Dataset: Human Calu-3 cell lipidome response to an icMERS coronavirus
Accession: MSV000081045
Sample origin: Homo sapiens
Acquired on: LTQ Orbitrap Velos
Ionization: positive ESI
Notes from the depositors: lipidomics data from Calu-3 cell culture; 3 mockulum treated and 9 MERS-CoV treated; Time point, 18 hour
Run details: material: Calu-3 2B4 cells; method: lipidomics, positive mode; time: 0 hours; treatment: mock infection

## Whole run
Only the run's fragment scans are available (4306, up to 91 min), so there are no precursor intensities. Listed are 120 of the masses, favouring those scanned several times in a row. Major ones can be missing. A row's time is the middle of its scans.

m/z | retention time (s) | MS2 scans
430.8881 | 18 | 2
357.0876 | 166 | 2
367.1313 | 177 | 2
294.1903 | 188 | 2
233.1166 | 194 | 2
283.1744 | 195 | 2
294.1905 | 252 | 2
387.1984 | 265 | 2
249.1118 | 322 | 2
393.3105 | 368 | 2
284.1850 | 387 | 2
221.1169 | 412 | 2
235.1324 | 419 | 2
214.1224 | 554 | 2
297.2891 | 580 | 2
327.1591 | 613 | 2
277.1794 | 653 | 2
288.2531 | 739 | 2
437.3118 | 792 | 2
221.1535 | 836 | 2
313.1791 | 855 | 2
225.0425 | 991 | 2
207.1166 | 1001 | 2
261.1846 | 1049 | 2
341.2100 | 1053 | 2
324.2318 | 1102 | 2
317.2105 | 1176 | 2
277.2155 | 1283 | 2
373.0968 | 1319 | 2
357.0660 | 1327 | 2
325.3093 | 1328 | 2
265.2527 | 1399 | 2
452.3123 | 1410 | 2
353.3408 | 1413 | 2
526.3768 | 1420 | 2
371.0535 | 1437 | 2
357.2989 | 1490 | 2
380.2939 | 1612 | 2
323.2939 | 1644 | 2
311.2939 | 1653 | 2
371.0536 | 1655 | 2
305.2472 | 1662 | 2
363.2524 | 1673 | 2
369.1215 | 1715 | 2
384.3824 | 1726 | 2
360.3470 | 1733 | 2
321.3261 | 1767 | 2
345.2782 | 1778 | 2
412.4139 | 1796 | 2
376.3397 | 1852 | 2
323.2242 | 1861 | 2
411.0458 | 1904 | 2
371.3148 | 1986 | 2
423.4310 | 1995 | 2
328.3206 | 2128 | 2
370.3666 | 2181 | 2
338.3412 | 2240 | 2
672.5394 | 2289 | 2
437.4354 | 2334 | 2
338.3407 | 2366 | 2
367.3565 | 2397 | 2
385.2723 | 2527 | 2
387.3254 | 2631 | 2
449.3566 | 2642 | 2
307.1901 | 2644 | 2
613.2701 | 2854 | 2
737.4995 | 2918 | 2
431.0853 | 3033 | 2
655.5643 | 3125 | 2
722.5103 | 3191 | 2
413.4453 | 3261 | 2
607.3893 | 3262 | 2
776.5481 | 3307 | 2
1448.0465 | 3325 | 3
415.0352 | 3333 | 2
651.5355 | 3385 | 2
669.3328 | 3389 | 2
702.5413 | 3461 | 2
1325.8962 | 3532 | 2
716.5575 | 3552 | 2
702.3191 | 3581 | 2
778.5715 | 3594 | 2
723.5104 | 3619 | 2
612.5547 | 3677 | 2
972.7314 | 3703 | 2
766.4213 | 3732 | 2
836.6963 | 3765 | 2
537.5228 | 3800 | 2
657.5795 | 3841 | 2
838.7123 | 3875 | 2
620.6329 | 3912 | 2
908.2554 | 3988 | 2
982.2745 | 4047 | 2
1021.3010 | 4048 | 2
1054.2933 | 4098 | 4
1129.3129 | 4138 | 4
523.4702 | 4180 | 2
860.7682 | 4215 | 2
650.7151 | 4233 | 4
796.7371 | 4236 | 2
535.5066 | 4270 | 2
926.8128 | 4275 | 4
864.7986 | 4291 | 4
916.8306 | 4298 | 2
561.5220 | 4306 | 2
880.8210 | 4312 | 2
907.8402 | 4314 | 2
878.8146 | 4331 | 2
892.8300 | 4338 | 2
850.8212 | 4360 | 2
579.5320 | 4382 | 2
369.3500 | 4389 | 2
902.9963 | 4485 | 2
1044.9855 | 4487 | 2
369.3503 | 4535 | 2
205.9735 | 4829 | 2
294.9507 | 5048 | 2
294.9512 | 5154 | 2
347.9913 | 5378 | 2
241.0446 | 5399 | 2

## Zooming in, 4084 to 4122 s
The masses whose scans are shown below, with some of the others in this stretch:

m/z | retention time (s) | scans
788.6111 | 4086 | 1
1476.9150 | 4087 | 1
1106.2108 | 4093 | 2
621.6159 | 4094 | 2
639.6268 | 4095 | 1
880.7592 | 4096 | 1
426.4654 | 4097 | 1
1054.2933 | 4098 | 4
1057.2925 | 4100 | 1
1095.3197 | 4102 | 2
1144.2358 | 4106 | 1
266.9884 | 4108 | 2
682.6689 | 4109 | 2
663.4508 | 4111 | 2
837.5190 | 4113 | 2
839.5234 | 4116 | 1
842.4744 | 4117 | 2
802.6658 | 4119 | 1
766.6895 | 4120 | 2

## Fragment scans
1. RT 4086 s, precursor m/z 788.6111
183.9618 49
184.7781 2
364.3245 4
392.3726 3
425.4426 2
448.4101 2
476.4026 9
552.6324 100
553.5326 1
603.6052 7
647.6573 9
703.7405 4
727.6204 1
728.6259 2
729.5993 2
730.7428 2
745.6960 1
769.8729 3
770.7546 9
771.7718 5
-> Best ion formula, uncertain: C44H87NO8P+. This scan alone may not settle the call.

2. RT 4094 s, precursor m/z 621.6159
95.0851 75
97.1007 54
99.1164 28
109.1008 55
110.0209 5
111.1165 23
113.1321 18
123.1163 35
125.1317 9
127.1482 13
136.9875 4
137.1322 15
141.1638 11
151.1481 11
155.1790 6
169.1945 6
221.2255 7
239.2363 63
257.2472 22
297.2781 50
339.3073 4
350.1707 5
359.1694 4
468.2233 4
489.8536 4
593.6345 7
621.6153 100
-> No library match. Ranked ion formulas (unconfirmed): C41H81O3+, score 0.81. The first would be C41H80O3 as [M+H]+. If C41H81O3+: assigned ions: 297.2781 C19H37O2+, 257.2472 C16H33O2+, 239.2363 C16H31O+, 221.2255 C16H29+, 169.1945 C12H25+, 155.1790 C11H23+, 151.1481 C11H19+, 141.1638 C10H21+, 137.1322 C10H17+, 127.1482 C9H19+, 125.1317 C9H17+, 123.1163 C9H15+, 113.1321 C8H17+, 111.1165 C8H15+, 109.1008 C8H13+, 99.1164 C7H15+, 97.1007 C7H13+, 95.0851 C7H11+.

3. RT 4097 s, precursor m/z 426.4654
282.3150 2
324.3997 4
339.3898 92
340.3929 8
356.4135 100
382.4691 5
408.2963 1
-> Composition C28H60NO+; not identified further. This scan alone may not settle the call.

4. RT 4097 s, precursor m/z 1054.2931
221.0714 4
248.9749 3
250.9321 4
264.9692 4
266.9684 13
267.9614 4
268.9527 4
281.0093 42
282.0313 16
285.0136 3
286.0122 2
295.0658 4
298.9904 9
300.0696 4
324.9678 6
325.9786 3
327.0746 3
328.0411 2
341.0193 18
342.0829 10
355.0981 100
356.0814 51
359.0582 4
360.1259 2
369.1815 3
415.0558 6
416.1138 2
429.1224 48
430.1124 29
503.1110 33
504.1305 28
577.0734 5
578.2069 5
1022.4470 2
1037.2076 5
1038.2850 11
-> Likely siloxane background ion. This scan alone may not settle the call. (p = 0.93)

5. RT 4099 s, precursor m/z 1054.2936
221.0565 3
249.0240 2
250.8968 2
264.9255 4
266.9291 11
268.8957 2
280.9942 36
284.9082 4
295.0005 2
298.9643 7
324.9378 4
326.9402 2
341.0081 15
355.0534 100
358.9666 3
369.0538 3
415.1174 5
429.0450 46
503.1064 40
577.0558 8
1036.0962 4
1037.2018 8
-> Likely siloxane background ion. This scan alone may not settle the call. (p = 0.93)

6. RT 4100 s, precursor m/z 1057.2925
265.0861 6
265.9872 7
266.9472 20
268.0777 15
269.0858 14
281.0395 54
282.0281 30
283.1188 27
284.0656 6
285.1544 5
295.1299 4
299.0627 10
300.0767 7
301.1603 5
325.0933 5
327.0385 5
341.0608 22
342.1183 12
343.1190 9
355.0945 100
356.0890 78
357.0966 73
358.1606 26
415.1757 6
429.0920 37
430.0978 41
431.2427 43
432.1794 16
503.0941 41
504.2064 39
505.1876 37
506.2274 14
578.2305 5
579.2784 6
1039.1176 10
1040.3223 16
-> Likely siloxane background ion. This scan alone may not settle the call. (p = 0.93)

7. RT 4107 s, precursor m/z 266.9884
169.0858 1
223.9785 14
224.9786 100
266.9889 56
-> Likely inorganic or metal-containing ion. (p = 0.80)

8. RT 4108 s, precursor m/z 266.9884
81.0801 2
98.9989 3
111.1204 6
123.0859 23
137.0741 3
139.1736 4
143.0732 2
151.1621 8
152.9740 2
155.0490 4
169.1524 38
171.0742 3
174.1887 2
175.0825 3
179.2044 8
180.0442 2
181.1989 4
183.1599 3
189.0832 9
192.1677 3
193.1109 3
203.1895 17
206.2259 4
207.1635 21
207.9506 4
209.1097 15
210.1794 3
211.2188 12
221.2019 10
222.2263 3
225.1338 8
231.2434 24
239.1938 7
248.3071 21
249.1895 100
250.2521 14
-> Likely inorganic or metal-containing ion. This scan alone may not settle the call. (p = 0.78)

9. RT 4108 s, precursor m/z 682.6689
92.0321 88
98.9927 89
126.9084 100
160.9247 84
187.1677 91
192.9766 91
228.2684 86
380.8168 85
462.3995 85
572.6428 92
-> Best ion formula, uncertain: C43H88NO4+. This scan alone may not settle the call.

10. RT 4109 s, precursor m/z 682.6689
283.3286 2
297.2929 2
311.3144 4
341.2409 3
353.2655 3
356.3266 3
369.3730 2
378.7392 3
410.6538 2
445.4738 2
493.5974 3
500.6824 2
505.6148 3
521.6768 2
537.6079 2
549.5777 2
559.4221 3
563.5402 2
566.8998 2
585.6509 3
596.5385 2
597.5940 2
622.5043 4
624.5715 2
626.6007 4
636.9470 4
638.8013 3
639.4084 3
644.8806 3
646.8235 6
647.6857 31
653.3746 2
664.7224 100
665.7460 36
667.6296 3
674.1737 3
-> Best ion formula, uncertain: C43H88NO4+. This scan alone may not settle the call.

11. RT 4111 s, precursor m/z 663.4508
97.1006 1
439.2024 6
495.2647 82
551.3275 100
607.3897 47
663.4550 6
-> [M+H]+ of C42H63O4P; probably Tris(2,4-di-tert-butylphenyl)phosphate, CC(C)(C)c1ccc(OP(=O)(Oc2ccc(C(C)(C)C)cc2C(C)(C)C)Oc2ccc(C(C)(C)C)cc2C(C)(C)C)c(C(C)(C)C)c1 or a near isomer. (p = 0.75). Likely class: Organic phosphoric acids and derivatives.
Candidates for C42H63O4P [M+H]+, with the chance of each:
  Tris(2,4-di-tert-butylphenyl)phosphate, CC(C)(C)c1ccc(OP(=O)(Oc2ccc(C(C)(C)C)cc2C(C)(C)C)Oc2ccc(C(C)(C)C)cc2C(C)(C)C)c(C(C)(C)C)c1 (40%)
  tris(3,5-ditert-butylphenyl) phosphate, CC(C)(C)c1cc(OP(=O)(Oc2cc(C(C)(C)C)cc(C(C)(C)C)c2)Oc2cc(C(C)(C)C)cc(C(C)(C)C)c2)cc(C(C)(C)C)c1 (4%)
  not listed (56%)
Peak formulas, by exact mass:
  439.2024 = C26H32O4P+
  495.2647 = C30H40O4P+
  551.3275 = C34H48O4P+
  607.3897 = C38H56O4P+ loss of C4H8
  663.4550 = precursor

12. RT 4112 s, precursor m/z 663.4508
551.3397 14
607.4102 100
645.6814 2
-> Composition C42H64O4P+; not identified further. This scan alone may not settle the call.

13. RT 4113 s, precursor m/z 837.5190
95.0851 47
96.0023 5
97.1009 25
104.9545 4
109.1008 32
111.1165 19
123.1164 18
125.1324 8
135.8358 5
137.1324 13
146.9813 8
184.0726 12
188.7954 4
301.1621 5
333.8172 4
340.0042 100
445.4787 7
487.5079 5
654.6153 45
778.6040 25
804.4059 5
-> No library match. No formula scored well. Low-mass fragments fit 137.1324 C10H17+, 125.1324 C9H17+, 123.1164 C9H15+, 111.1165 C8H15+, 109.1008 C8H13+, 97.1009 C7H13+, 95.0851 C7H11+.

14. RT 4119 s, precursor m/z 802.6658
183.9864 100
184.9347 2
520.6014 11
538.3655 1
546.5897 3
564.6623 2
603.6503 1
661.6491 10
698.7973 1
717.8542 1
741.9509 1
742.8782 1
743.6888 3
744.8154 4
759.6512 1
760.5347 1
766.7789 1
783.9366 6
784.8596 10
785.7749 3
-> Best ion formula, uncertain: C46H93NO7P+. This scan alone may not settle the call.

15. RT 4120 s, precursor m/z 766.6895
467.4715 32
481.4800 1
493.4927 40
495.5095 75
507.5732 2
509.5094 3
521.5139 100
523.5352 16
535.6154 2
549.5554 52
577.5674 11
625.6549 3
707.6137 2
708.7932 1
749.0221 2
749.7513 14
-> Composition C47H92NO6+; not identified further. This scan alone may not settle the call.

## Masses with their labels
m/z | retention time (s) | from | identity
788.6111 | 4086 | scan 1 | tentatively C44H87NO8P+
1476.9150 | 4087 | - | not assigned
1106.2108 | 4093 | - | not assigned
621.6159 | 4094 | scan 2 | not assigned
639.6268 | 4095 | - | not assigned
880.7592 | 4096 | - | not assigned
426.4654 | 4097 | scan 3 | probably C28H60NO+
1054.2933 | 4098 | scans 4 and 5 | probably a siloxane background ion
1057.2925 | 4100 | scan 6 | probably a siloxane background ion
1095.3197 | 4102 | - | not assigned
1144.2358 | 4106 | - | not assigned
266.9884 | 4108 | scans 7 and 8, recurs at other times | probably an inorganic or metal-containing ion (perhaps background, or a peak's tail)
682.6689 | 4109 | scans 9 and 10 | tentatively C43H88NO4+
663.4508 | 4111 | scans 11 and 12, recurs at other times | likely Tris(2,4-di-tert-butylphenyl)phosphate or an isomer, C42H63O4P [M+H]+, usually a lab contaminant (perhaps background, or a peak's tail)
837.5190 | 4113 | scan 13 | not assigned
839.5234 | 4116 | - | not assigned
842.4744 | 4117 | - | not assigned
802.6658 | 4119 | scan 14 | tentatively C46H93NO7P+
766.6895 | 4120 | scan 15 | probably C47H92NO6+